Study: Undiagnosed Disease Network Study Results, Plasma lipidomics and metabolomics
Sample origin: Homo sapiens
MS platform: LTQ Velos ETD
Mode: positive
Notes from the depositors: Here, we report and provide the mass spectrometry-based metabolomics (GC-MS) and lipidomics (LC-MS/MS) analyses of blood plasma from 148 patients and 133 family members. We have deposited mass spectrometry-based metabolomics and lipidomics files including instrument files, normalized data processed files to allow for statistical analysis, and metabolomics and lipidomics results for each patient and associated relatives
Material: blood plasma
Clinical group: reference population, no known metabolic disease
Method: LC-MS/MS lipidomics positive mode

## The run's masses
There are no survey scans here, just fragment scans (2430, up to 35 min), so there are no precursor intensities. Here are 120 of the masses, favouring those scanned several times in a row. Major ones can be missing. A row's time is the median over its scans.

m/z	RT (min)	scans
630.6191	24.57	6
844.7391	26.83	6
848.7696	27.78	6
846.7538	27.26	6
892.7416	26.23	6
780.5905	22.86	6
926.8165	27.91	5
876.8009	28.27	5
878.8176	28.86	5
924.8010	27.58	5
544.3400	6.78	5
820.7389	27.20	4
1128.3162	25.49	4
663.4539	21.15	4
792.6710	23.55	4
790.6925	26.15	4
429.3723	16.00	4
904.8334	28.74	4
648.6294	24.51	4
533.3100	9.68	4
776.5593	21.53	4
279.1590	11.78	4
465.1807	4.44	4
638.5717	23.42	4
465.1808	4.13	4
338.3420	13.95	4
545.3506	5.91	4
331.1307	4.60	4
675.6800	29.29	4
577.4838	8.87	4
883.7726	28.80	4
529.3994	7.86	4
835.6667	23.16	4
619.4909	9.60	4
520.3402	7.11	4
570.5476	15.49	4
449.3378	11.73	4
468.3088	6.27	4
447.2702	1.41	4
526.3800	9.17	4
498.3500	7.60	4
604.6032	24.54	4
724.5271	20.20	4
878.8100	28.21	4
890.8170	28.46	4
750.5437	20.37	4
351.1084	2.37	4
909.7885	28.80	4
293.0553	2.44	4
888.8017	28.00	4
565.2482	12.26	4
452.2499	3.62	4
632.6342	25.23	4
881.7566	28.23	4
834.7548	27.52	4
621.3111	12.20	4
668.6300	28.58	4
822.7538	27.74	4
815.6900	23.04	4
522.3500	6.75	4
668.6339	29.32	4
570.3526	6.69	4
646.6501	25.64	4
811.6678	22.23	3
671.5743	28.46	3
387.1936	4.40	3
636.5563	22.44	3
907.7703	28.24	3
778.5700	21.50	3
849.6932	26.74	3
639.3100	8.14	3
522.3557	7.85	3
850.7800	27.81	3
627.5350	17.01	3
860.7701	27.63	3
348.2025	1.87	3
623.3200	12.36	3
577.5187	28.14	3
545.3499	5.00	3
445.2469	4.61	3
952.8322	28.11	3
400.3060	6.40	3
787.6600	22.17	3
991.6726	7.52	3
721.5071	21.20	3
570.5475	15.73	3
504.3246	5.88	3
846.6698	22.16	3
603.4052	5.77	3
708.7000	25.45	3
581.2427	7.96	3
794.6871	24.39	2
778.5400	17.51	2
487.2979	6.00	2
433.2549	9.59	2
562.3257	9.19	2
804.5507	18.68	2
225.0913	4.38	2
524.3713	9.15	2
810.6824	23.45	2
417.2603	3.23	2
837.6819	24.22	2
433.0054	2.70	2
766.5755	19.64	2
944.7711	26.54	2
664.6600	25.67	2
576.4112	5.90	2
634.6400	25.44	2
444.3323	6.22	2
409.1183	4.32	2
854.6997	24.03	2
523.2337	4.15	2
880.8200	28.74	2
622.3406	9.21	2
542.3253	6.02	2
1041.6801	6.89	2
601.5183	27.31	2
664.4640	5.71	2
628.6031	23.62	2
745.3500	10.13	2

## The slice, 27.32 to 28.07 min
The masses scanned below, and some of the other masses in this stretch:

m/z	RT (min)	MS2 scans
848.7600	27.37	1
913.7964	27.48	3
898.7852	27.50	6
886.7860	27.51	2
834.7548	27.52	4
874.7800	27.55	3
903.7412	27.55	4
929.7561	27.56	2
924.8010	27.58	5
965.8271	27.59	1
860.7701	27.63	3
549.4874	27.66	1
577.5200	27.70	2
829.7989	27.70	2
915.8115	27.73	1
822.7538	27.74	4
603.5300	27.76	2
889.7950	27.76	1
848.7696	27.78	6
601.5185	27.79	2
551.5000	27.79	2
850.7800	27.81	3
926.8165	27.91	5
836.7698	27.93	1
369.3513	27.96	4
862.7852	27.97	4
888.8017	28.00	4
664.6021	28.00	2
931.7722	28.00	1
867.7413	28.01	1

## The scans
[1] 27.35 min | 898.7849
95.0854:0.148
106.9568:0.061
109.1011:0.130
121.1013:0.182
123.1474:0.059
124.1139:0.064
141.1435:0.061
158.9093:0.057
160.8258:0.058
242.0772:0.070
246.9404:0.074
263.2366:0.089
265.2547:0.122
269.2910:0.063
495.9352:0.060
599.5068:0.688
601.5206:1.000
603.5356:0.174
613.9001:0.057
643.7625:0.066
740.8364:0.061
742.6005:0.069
Lipid: TG 54:5 (C57H100O6, [M+NH4]+).
Assigned peaks:
  95.0854 C7H11+
  109.1011 C8H13+
  121.1013 C9H13+
  263.2366 C18H31O+
  601.5206 C39H69O4+
  603.5356 C39H71O4+
  742.6005 C46H80NO6+ loss of C11H24

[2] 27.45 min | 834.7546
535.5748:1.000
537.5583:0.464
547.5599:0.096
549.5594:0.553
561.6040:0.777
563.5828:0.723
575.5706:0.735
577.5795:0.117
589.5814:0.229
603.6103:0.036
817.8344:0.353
Best ion formula, uncertain: C52H100NO6+.

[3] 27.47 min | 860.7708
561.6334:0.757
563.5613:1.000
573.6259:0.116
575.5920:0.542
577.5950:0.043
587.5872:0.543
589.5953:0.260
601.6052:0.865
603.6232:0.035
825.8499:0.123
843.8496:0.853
Best ion formula, uncertain: C54H102NO6+.

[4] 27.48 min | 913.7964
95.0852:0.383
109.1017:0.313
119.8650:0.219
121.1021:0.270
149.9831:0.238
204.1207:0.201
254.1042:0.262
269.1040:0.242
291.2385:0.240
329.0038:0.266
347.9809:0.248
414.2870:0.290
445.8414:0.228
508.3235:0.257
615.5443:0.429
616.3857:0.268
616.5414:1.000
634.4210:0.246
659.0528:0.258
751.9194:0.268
Best ion formula, uncertain: C57H105N2O6+. This ion alone may not settle the call. (p = 0.89).
Assigned peaks:
  95.0852 C7H11+
  109.1017 C8H13+
  121.1021 C9H13+
  269.1040 C16H15NO3+•
  414.2870 C22H40NO6+

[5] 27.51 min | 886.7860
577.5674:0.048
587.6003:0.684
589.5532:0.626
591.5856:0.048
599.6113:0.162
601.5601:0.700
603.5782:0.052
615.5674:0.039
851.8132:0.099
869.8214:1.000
Best ion formula, uncertain: C56H104NO6+.

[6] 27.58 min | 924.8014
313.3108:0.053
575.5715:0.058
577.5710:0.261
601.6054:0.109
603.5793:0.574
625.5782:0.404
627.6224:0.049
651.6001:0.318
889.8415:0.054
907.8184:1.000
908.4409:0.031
Ion formula C59H106NO6+; adduct and structure open. A better scan would help confirm this.

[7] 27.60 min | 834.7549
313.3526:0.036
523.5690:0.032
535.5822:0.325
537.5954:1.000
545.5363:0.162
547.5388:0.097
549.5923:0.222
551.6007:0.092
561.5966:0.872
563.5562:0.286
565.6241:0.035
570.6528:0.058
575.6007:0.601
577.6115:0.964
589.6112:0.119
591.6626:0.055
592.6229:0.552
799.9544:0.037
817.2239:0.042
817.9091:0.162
Best ion formula, uncertain: C52H100NO6+. (p = 0.79).
Assigned peaks:
  535.5822 C37H75O+
  537.5954 C37H77O+
  561.5966 C39H77O+

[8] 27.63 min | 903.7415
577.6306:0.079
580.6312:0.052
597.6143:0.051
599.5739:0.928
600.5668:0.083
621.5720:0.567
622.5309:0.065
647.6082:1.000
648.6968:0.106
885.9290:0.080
This mass peaks at the same time as that of scan 1, and together they fit one molecule, C57H100O6, as [M+NH4]+ there and [M+Na]+ here. So this ion is probably C57H100NaO6+.

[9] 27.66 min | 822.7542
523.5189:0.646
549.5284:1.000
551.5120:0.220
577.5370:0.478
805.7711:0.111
Ion formula C51H100NO6+; adduct and structure open. A better scan would help confirm this.

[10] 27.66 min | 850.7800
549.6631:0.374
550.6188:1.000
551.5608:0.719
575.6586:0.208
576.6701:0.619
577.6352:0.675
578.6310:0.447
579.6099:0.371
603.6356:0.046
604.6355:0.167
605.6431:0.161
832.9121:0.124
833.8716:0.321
Best ion formula, uncertain: C53H102NO6+. The selected precursor is its M+2 isotope peak.

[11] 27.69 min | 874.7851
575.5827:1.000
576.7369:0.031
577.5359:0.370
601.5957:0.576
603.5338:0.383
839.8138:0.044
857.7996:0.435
Best ion formula, uncertain: C55H104NO6+.

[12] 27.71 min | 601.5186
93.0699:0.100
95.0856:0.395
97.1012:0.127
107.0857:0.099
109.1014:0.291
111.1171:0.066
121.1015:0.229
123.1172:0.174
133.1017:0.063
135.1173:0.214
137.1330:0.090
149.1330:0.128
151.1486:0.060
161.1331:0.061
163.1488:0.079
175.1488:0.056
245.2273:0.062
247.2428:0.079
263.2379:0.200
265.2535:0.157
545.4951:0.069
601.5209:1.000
Best ion formula, uncertain: C39H69O4+. (p = 0.85).
Assigned peaks:
  93.0699 C7H9+
  95.0856 C7H11+
  97.1012 C7H13+
  107.0857 C8H11+
  109.1014 C8H13+
  111.1171 C8H15+
  121.1015 C9H13+
  123.1172 C9H15+
  133.1017 C10H13+
  135.1173 C10H15+
  137.1330 C10H17+
  149.1330 C11H17+
  151.1486 C11H19+
  161.1331 C12H17+
  163.1488 C12H19+
  175.1488 C13H19+
  245.2273 C18H29+
  247.2428 C18H31+
  263.2379 C18H31O+
  265.2535 C18H33O+
  545.4951 C36H65O3+ loss of C3H4O
  601.5209 precursor

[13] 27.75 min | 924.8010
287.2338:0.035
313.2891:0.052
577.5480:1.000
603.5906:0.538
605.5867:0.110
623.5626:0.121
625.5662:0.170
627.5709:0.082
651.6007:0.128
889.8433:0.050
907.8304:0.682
Best ion formula, uncertain: C59H106NO6+.

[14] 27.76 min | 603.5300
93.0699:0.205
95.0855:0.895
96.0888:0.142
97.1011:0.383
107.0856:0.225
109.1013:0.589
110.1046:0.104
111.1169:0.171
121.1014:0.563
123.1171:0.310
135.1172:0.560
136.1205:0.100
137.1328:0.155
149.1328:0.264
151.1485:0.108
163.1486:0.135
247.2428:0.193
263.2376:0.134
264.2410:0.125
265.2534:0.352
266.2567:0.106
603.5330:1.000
Ranked ion formulas (unconfirmed): C34H71N2O6+ 0.65. Assuming C34H71N2O6+: fragments: 265.2534 C18H33O+, 263.2376 C18H31O+, 247.2428 C18H31+, 163.1486 C12H19+, 151.1485 C11H19+, 149.1328 C11H17+, 137.1328 C10H17+, 135.1172 C10H15+, 123.1171 C9H15+, 121.1014 C9H13+, 111.1169 C8H15+, 109.1013 C8H13+, 107.0856 C8H11+, 97.1011 C7H13+, 95.0855 C7H11+, 93.0699 C7H9+. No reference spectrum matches.

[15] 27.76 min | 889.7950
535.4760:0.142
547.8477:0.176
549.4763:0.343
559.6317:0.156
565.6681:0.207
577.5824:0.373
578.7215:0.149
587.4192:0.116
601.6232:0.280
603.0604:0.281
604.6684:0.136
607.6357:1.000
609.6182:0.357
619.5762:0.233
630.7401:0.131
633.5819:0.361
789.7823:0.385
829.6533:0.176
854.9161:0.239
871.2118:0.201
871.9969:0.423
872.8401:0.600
Best ion formula, uncertain: C55H105N2O6+. This ion alone may not settle the call.

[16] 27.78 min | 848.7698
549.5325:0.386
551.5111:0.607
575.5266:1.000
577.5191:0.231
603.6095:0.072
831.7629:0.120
Likely formula C53H98O6 ([M+NH4]+, ion C53H102NO6+). (p = 0.79).
Assigned peaks:
  575.5266 C34H71O6+
  577.5191 C37H69O4+
  603.6095 C41H79O2+

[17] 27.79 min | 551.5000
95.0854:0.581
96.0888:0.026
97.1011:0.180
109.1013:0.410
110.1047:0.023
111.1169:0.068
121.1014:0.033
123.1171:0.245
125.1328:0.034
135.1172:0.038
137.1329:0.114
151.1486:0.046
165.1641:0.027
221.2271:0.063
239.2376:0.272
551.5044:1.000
Fragments with one fitting formula: 151.1486 C11H19+, 137.1329 C10H17+, 135.1172 C10H15+, 125.1328 C9H17+, 123.1171 C9H15+, 121.1014 C9H13+, 111.1169 C8H15+, 109.1013 C8H13+, 97.1011 C7H13+, 95.0854 C7H11+. No formula scored well. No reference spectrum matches.

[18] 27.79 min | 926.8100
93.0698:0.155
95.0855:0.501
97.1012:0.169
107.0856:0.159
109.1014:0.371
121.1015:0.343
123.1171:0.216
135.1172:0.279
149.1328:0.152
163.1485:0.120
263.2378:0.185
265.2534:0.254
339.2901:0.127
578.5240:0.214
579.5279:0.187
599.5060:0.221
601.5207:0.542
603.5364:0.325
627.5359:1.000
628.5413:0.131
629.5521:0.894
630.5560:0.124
Best ion formula, uncertain: C59H106NO6+.

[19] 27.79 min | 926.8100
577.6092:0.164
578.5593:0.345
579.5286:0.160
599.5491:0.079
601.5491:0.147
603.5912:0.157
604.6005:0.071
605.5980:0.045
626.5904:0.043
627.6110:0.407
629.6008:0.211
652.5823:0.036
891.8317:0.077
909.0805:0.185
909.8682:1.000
Ion formula C59H106NO6+; adduct and structure open. The selected precursor is its M+2 isotope peak.

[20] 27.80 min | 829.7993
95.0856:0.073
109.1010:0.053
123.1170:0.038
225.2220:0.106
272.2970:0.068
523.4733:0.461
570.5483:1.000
Fragments with one fitting formula: 109.1010 C8H13+, 95.0856 C7H11+. No formula scored well. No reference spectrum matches.

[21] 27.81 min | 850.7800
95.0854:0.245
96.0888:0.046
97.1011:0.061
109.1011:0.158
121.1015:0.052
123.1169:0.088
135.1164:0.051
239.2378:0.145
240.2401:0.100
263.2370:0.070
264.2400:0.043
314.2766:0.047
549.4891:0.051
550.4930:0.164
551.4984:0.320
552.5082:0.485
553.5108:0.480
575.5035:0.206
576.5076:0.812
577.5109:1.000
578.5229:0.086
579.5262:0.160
Best ion formula, uncertain: C53H102NO6+. The selected precursor is its M+2 isotope peak.

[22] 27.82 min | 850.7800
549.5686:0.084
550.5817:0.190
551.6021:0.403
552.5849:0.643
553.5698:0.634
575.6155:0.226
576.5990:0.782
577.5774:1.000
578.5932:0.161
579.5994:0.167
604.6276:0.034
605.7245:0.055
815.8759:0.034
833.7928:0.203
Best ion formula, uncertain: C53H102NO6+. The selected precursor is its M+2 isotope peak.

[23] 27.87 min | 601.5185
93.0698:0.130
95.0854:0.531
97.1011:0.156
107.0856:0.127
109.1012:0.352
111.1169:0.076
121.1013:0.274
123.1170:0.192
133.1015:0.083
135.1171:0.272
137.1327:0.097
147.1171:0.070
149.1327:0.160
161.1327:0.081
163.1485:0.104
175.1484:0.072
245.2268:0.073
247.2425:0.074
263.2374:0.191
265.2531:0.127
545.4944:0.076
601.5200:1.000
Best ion formula, uncertain: C39H69O4+. (p = 0.85).
Assigned peaks:
  93.0698 C7H9+
  95.0854 C7H11+
  97.1011 C7H13+
  107.0856 C8H11+
  109.1012 C8H13+
  111.1169 C8H15+
  121.1013 C9H13+
  123.1170 C9H15+
  133.1015 C10H13+
  135.1171 C10H15+
  137.1327 C10H17+
  147.1171 C11H15+
  149.1327 C11H17+
  161.1327 C12H17+
  163.1485 C12H19+
  175.1484 C13H19+
  245.2268 C18H29+
  247.2425 C18H31+
  263.2374 C18H31O+
  265.2531 C18H33O+
  545.4944 C36H65O3+ loss of C3H4O
  601.5200 precursor

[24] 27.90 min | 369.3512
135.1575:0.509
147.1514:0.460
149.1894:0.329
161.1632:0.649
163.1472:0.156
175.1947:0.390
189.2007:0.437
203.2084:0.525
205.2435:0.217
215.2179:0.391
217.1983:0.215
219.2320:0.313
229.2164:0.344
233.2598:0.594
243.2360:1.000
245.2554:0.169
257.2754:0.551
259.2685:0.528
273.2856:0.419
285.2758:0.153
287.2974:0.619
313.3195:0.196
Best ion formula, uncertain: C27H45+. A better scan would help confirm this. Much of the strong signal is not assigned to this ion.

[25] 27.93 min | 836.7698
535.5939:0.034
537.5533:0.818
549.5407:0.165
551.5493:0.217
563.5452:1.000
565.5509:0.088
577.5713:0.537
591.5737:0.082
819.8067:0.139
Best ion formula, uncertain: C52H102NO6+. A better scan would help confirm this.

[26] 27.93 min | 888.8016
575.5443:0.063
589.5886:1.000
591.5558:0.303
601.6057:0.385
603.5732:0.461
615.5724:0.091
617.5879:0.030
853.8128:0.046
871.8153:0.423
Ion formula C56H106NO6+; adduct and structure open. A better scan would help confirm this.

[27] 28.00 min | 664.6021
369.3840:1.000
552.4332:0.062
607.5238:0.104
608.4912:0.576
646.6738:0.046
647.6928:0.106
Best ion formula, uncertain: C45H78NO2+. A better scan would help confirm this. Much of the strong signal is not assigned to this ion.

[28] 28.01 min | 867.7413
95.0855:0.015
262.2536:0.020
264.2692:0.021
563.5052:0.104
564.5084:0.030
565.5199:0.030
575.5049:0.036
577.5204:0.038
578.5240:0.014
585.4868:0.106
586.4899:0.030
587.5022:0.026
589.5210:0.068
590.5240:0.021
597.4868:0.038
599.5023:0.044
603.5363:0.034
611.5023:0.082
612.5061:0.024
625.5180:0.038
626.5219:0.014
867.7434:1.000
Likely formula C54H100O6 ([M+Na]+, ion C54H100NaO6+). (p = 0.95). Likely class: Glycerolipids.
Assigned peaks:
  95.0855 C7H11+
  563.5052 C36H67O4+
  565.5199 C36H69O4+
  575.5049 C37H67O4+
  577.5204 C37H69O4+
  589.5210 C38H69O4+
  597.4868 C37H66NaO4+
  603.5363 C39H71O4+
  611.5023 C38H68NaO4+
  625.5180 C39H70NaO4+
  867.7434 precursor

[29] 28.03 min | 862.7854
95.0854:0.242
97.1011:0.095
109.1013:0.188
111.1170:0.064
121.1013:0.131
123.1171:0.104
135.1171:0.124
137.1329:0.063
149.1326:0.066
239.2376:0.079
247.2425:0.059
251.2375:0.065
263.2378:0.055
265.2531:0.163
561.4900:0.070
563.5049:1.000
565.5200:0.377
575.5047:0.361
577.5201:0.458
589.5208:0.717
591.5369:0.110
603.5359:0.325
Appears at about the same time as scan 28, and the two masses fit one molecule, C54H100O6, as [M+Na]+ there and [M+NH4]+ here. triacylglycerol; TG 51:2; C54H100O6; [M+NH4]+. Only the total of carbons and double bonds is known.
Assigned peaks:
  95.0854 C7H11+
  97.1011 C7H13+
  109.1013 C8H13+
  111.1170 C8H15+
  121.1013 C9H13+
  123.1171 C9H15+
  135.1171 C10H15+
  137.1329 C10H17+
  149.1326 C11H17+
  239.2376 C16H31O+
  247.2425 C18H31+
  251.2375 C17H31O+
  263.2378 C18H31O+
  265.2531 C18H33O+
  561.4900 C36H65O4+
  563.5049 C36H67O4+
  565.5200 C36H69O4+
  575.5047 C37H67O4+
  577.5201 C37H69O4+
  589.5208 C38H69O4+
  591.5369 C38H71O4+
  603.5359 C39H71O4+

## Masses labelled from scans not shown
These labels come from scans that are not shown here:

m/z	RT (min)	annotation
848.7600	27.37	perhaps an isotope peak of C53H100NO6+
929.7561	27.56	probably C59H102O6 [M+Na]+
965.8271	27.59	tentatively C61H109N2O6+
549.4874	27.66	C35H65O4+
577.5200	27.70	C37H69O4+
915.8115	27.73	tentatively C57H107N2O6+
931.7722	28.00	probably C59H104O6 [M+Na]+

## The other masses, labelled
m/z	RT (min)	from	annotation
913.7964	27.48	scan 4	tentatively C57H105N2O6+
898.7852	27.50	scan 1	TG 54:5, C57H100O6 [M+NH4]+
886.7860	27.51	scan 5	tentatively C56H104NO6+
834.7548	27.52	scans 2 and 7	tentatively C52H100NO6+
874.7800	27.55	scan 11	tentatively C55H104NO6+
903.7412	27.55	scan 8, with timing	probably [M+Na]+ of the molecule that gives 898.7852 (TG 54:5)
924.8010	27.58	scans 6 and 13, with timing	probably [M+NH4]+ of the molecule that gives 929.7561 (C59H102O6)
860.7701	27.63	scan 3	tentatively C54H102NO6+
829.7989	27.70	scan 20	unassigned
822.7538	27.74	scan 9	probably C51H100NO6+
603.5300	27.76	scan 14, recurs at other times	unassigned (perhaps background, or a peak's tail)
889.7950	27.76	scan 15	tentatively C55H105N2O6+
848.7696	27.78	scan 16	probably C53H98O6 [M+NH4]+
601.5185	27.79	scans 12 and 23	tentatively C39H69O4+
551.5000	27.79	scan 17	unassigned
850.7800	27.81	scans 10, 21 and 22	perhaps an isotope peak of C53H102NO6+
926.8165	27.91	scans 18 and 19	perhaps an isotope peak of C59H106NO6+
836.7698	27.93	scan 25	tentatively C52H102NO6+
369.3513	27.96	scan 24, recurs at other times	tentatively C27H45+ (the spectrum may be mixed) (perhaps background, or a peak's tail)
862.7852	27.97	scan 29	TG 51:2, C54H100O6 [M+NH4]+
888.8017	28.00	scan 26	probably C56H106NO6+
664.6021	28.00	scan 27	tentatively C45H78NO2+ (the spectrum may be mixed)
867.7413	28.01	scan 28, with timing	probably [M+Na]+ of the molecule that gives 862.7852 (TG 51:2)

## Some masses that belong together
- At 27.50 min, 2 masses probably come from one molecule, TG 54:5 (C57H100O6): 898.7852 [M+NH4]+ and 903.7412 [M+Na]+.
- At 27.56 min, 2 masses probably come from one molecule, C59H102O6: 929.7561 [M+Na]+ and 924.8010 [M+NH4]+.
- At 27.97 min, 2 masses probably come from one molecule, TG 51:2 (C54H100O6): 862.7852 [M+NH4]+ and 867.7413 [M+Na]+.